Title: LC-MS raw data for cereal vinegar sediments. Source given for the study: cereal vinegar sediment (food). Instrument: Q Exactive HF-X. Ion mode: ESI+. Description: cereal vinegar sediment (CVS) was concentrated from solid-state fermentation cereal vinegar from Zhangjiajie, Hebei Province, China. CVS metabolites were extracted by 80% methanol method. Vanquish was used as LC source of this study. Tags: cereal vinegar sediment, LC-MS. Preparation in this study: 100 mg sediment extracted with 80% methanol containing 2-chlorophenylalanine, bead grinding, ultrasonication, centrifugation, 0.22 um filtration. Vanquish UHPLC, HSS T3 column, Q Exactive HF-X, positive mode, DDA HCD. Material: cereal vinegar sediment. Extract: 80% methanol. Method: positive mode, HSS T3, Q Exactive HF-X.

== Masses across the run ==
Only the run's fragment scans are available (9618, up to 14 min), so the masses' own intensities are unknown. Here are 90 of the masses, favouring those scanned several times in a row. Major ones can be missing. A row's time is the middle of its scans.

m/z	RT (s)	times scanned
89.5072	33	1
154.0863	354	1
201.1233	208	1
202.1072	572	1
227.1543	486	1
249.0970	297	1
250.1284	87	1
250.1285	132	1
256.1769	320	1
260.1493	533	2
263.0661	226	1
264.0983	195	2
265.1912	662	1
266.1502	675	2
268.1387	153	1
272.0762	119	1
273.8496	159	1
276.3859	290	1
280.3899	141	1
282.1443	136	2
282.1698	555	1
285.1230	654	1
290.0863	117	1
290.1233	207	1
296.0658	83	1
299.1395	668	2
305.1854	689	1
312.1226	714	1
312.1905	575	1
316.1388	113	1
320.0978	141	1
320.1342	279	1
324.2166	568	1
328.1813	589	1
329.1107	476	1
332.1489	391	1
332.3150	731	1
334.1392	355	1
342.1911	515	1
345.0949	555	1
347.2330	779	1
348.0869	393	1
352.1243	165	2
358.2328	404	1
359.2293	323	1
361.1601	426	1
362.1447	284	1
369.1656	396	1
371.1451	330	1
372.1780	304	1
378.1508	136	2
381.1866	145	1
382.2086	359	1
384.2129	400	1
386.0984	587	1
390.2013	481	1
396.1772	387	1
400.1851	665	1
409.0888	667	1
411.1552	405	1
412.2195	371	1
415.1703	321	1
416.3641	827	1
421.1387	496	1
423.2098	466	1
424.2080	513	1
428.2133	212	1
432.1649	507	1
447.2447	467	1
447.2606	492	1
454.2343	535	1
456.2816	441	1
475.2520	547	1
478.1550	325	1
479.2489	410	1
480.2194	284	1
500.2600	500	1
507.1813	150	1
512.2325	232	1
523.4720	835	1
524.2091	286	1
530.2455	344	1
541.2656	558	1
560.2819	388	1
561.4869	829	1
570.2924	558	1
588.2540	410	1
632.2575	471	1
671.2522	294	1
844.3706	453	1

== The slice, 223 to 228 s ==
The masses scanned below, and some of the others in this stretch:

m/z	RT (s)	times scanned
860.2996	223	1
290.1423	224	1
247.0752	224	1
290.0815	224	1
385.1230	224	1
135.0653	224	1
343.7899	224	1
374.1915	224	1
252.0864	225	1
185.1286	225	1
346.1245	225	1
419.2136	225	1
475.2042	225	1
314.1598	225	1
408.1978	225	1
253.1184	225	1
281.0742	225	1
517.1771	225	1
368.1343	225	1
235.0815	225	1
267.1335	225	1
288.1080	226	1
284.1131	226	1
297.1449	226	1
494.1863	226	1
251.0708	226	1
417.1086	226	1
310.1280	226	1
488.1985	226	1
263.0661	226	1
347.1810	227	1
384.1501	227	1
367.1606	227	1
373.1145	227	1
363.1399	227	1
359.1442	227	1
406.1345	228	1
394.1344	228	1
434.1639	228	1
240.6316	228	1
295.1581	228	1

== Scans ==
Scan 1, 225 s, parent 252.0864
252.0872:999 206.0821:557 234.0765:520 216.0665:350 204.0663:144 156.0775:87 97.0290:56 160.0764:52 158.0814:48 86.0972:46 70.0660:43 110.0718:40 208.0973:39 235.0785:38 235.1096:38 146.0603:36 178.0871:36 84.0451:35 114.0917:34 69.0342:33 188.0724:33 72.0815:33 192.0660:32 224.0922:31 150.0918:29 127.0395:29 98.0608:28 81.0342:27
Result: Ion formula C12H14NO5+; adduct and structure open. Confidence 1.00.
Peaks:
  252.0872 C12H14NO5+ (precursor)
  234.0765 C12H12NO4+
  224.0922 C11H14NO4+
  216.0665 C12H10NO3+
  208.0973 C11H14NO3+
  206.0821 C11H12NO3+
  204.0663 C11H10NO3+
  192.0660 C10H10NO3+
  188.0724 C11H10NO2+
  178.0871 C10H12NO2+
  160.0764 C10H10NO+
  150.0918 C9H12NO+
  146.0603 C9H8NO+
  127.0395 C6H7O3+
  98.0608 C5H8NO+
  97.0290 C5H5O2+
  84.0451 C4H6NO+
  81.0342 C5H5O+
  72.0815 C4H10N+
  70.0660 C4H8N+
  69.0342 C4H5O+

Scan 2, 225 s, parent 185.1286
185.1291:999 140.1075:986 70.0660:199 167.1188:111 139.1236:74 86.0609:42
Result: Ion formula C9H17N2O2+; adduct and structure open. Confidence 1.00.
Peaks:
  185.1291 C9H17N2O2+ (precursor)
  167.1188 C9H15N2O+
  140.1075 C8H14NO+
  139.1236 C8H15N2+
  86.0609 C4H8NO+
  70.0660 C4H8N+

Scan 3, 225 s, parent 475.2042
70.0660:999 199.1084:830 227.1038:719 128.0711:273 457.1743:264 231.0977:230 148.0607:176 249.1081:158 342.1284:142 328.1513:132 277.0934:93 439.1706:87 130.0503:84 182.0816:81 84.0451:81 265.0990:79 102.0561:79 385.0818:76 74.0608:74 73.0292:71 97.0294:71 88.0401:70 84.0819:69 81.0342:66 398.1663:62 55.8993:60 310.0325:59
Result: C19H31N4O10+; most likely C19H30N4O10 as [M+H]+. No structure assigned. Confidence 0.96. Likely class: Polypeptides.
Peaks:
  328.1513 C14H22N3O6+
  277.0934 C11H17O8+
  265.0990 C16H13N2O2+
  231.0977 C9H15N2O5+
  227.1038 C10H15N2O4+
  199.1084 C9H15N2O3+
  182.0816 C9H12NO3+
  148.0607 C5H10NO4+
  130.0503 C5H8NO3+
  128.0711 C6H10NO2+
  102.0561 C4H8NO2+
  97.0294 C5H5O2+
  88.0401 C3H6NO2+
  84.0819 C5H10N+
  84.0451 C4H6NO+
  81.0342 C5H5O+
  74.0608 C3H8NO+
  73.0292 C3H5O2+
  70.0660 C4H8N+

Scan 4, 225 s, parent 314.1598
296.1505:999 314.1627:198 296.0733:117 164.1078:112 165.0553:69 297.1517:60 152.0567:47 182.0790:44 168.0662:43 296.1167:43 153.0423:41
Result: Tentative composition C15H24NO6+. Confidence 0.56.
Peaks:
  314.1627 C15H24NO6+ (precursor)
  296.1505 C15H22NO5+
  168.0662 C8H10NO3+
  165.0553 C9H9O3+
  164.1078 C10H14NO+
  152.0567 C4H10NO5+

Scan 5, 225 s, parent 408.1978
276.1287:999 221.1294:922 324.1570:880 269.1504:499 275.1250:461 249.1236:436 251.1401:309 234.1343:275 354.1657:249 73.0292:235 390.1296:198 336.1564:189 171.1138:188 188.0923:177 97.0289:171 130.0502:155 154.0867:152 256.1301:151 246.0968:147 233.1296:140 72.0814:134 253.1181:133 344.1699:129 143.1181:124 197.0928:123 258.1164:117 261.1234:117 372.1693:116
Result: Small ions: 171.1138 C8H15N2O2+, 154.0867 C8H12NO2+, 130.0502 C5H8NO3+, 97.0289 C5H5O2+, 73.0292 C3H5O2+, 72.0814 C4H10N+.

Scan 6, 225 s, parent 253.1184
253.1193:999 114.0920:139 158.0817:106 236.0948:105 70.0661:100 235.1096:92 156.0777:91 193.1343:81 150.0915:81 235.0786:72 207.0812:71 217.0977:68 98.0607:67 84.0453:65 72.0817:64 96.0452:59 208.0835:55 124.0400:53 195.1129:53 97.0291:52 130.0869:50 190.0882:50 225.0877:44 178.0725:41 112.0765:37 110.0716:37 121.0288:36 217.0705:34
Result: Ion formula C12H17N2O4+; adduct and structure open. Confidence 0.98.
Peaks:
  253.1193 C12H17N2O4+ (precursor)
  235.1096 C12H15N2O3+
  225.0877 C10H13N2O4+
  217.0977 C12H13N2O2+
  195.1129 C10H15N2O2+
  158.0817 C7H12NO3+
  150.0915 C9H12NO+
  130.0869 C6H12NO2+
  124.0400 C6H6NO2+
  121.0288 C7H5O2+
  114.0920 C6H12NO+
  112.0765 C6H10NO+
  98.0607 C5H8NO+
  97.0291 C5H5O2+
  96.0452 C5H6NO+
  84.0453 C4H6NO+
  72.0817 C4H10N+
  70.0661 C4H8N+

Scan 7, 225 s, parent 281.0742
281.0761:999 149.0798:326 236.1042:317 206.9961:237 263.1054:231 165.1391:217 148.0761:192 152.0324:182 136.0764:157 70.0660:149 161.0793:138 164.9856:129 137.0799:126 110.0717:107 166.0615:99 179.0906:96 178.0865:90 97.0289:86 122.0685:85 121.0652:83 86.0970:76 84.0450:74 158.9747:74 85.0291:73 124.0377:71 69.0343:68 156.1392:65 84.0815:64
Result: Tentative composition C10H14N2NaO6+. This ion alone may not settle the call.

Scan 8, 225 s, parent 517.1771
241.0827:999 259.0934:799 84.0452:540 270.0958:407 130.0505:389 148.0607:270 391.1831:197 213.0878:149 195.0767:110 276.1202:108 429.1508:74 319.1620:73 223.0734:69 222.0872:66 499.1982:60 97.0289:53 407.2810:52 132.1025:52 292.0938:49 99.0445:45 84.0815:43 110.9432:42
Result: Tentative composition C20H29N4O12+. Confidence 0.80.
Peaks:
  429.1508 C18H25N2O10+
  319.1620 C12H23N4O6+
  292.0938 C13H14N3O5+
  276.1202 C10H18N3O6+
  259.0934 C10H15N2O6+
  241.0827 C10H13N2O5+
  213.0878 C9H13N2O4+
  195.0767 C9H11N2O3+
  148.0607 C5H10NO4+
  132.1025 C6H14NO2+
  130.0505 C5H8NO3+
  99.0445 C5H7O2+
  97.0289 C5H5O2+
  84.0815 C5H10N+
  84.0452 C4H6NO+

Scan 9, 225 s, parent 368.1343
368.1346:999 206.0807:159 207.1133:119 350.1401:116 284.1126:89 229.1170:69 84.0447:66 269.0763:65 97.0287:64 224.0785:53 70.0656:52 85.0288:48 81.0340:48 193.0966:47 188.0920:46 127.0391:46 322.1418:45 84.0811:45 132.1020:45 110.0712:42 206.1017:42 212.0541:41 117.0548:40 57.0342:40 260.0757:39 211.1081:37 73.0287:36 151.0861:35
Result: Small ions: 117.0548 C5H9O3+, 110.0712 C5H8N3+, 97.0287 C5H5O2+, 85.0288 C4H5O2+, 84.0811 C5H10N+, 84.0447 C4H6NO+, 81.0340 C5H5O+, 73.0287 C3H5O2+, 70.0656 C4H8N+, 57.0342 C3H5O+. Possible markers: 110.0712 (histidine immonium), 84.0811 (lysine or pipecolate immonium), 84.0447 (glutamate or glutamine fragment).

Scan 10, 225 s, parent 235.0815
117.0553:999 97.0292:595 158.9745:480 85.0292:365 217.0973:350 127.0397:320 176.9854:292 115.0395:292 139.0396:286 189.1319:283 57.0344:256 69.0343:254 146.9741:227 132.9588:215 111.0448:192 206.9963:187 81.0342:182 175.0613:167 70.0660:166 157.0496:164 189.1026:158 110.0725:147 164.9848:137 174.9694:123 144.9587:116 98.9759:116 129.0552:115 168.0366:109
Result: Neutral losses: C2H4O2 to 175.0613. Small ions: 129.0552 C6H9O3+, 127.0397 C6H7O3+, 117.0553 C5H9O3+, 115.0395 C5H7O3+, 111.0448 C6H7O2+, 97.0292 C5H5O2+, 85.0292 C4H5O2+, 81.0342 C5H5O+, 70.0660 C4H8N+, 69.0343 C4H5O+, 57.0344 C3H5O+. Possible markers: 70.0660 (proline immonium).

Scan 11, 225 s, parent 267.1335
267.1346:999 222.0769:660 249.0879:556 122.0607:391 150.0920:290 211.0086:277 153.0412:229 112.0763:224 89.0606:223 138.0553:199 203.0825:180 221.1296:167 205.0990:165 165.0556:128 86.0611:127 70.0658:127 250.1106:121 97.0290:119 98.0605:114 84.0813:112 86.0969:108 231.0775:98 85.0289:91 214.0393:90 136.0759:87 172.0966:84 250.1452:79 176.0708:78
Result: Tentative composition C13H19N2O4+. Confidence 0.50.
Peaks:
  267.1346 C13H19N2O4+ (precursor)
  222.0769 C11H12NO4+
  221.1296 C12H17N2O2+
  205.0990 C11H13N2O2+
  203.0825 C11H11N2O2+
  176.0708 C10H10NO2+
  172.0966 C8H14NO3+
  165.0556 C9H9O3+
  150.0920 C9H12NO+
  138.0553 C7H8NO2+
  136.0759 C8H10NO+
  122.0607 C7H8NO+
  112.0763 C6H10NO+
  98.0605 C5H8NO+
  97.0290 C5H5O2+
  89.0606 C4H9O2+
  86.0969 C5H12N+
  86.0611 C4H8NO+
  85.0289 C4H5O2+
  84.0813 C5H10N+
  70.0658 C4H8N+

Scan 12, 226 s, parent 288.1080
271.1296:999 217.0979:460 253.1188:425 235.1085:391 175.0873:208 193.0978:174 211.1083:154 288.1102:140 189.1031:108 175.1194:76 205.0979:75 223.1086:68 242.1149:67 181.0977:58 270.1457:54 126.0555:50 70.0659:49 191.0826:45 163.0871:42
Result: Tentative composition C12H18NO7+. This ion alone may not settle the call. Some main peaks are unassigned, so the spectrum may be mixed.

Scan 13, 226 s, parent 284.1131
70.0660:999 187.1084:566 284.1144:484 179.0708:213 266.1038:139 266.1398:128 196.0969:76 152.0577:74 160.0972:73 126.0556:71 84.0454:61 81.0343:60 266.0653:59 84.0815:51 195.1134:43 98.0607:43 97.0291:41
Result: Tentative composition C13H18NO6+. Confidence 0.84.
Peaks:
  284.1144 C13H18NO6+ (precursor)
  266.1038 C13H16NO5+
  196.0969 C10H14NO3+
  179.0708 C10H11O3+
  160.0972 C7H14NO3+
  126.0556 C6H8NO2+
  98.0607 C5H8NO+
  97.0291 C5H5O2+
  84.0815 C5H10N+
  84.0454 C4H6NO+
  81.0343 C5H5O+
  70.0660 C4H8N+

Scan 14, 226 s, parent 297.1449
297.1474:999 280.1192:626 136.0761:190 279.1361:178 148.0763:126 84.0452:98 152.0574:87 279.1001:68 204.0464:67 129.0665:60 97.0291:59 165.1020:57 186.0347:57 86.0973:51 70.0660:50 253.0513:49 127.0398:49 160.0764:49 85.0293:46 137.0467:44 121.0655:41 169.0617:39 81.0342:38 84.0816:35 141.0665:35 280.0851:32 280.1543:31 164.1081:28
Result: Tentative composition C14H21N2O5+. Confidence 0.84.
Peaks:
  297.1474 C14H21N2O5+ (precursor)
  280.1192 C14H18NO5+
  279.1361 C14H19N2O4+
  169.0617 C7H9N2O3+
  164.1081 C10H14NO+
  160.0764 C10H10NO+
  148.0763 C9H10NO+
  141.0665 C6H9N2O2+
  136.0761 C8H10NO+
  129.0665 C5H9N2O2+
  127.0398 C6H7O3+
  121.0655 C8H9O+
  97.0291 C5H5O2+
  86.0973 C5H12N+
  85.0293 C4H5O2+
  84.0816 C5H10N+
  84.0452 C4H6NO+
  81.0342 C5H5O+
  70.0660 C4H8N+

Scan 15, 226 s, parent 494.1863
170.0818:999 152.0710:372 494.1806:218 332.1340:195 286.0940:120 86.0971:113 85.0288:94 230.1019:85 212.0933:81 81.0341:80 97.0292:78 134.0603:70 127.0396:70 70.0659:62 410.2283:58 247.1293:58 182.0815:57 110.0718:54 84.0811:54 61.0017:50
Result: C20H32NO13+; most likely C20H31NO13 as [M+H]+. No structure assigned. Confidence 0.96.
Peaks:
  286.0940 C12H16NO7+
  212.0933 C10H14NO4+
  182.0815 C9H12NO3+
  170.0818 C8H12NO3+
  152.0710 C8H10NO2+
  134.0603 C8H8NO+
  127.0396 C6H7O3+
  97.0292 C5H5O2+
  86.0971 C5H12N+
  85.0288 C4H5O2+
  84.0811 C5H10N+
  81.0341 C5H5O+
  70.0659 C4H8N+

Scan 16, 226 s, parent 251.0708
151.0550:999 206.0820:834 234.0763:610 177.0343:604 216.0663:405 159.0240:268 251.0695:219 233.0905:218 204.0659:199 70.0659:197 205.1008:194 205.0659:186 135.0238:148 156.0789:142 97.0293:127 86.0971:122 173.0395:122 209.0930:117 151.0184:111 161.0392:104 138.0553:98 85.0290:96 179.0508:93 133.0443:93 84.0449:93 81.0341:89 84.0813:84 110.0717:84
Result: Neutral losses: CH2O2 to 205.0659. Small ions: 110.0717 C5H8N3+, 97.0293 C5H5O2+, 86.0971 C5H12N+, 85.0290 C4H5O2+, 84.0813 C5H10N+, 84.0449 C4H6NO+, 81.0341 C5H5O+, 70.0659 C4H8N+. Possible markers: 70.0659 (proline immonium).

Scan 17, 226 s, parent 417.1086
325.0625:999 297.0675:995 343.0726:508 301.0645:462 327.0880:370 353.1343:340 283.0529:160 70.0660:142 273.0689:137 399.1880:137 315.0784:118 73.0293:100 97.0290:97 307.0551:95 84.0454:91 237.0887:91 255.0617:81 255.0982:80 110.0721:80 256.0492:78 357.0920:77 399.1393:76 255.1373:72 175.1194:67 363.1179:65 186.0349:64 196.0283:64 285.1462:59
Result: Small ions: 110.0721 C5H8N3+, 97.0290 C5H5O2+, 84.0454 C4H6NO+, 73.0293 C3H5O2+, 70.0660 C4H8N+.

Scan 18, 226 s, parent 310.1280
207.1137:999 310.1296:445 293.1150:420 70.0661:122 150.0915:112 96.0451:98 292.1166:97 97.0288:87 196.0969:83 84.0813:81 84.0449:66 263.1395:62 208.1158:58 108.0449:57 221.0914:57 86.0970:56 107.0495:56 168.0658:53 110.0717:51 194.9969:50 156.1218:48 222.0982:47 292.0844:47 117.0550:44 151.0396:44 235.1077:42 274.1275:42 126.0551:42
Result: Small ions: 110.0717 C5H8N3+, 108.0449 C6H6NO+, 107.0495 C7H7O+, 97.0288 C5H5O2+, 96.0451 C5H6NO+, 86.0970 C5H12N+, 84.0813 C5H10N+, 84.0449 C4H6NO+.

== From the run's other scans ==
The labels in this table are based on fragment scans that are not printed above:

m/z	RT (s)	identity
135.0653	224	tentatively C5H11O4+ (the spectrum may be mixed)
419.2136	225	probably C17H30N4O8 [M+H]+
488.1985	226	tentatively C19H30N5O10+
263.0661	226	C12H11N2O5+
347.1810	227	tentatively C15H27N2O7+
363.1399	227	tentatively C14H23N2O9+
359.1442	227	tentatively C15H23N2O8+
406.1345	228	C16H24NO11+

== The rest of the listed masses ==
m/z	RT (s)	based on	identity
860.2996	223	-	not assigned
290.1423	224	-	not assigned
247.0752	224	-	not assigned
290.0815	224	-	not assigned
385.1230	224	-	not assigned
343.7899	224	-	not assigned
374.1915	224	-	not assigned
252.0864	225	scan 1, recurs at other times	C12H14NO5+ (perhaps background, or a peak's tail)
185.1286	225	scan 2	C9H17N2O2+
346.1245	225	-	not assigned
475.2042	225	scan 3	probably C19H30N4O10 [M+H]+
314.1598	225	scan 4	tentatively C15H24NO6+
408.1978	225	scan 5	not assigned
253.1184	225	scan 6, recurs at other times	C12H17N2O4+ (perhaps background, or a peak's tail)
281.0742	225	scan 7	tentatively C10H14N2NaO6+
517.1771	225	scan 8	tentatively C20H29N4O12+
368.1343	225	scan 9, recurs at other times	not assigned (perhaps background, or a peak's tail)
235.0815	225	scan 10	not assigned
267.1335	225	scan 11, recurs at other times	tentatively C13H19N2O4+ (perhaps background, or a peak's tail)
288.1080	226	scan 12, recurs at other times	tentatively C12H18NO7+ (the spectrum may be mixed) (perhaps background, or a peak's tail)
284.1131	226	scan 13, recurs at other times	tentatively C13H18NO6+ (perhaps background, or a peak's tail)
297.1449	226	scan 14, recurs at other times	tentatively C14H21N2O5+ (perhaps background, or a peak's tail)
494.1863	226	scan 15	probably C20H31NO13 [M+H]+
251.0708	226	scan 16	not assigned
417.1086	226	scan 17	not assigned
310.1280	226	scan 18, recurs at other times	not assigned (perhaps background, or a peak's tail)
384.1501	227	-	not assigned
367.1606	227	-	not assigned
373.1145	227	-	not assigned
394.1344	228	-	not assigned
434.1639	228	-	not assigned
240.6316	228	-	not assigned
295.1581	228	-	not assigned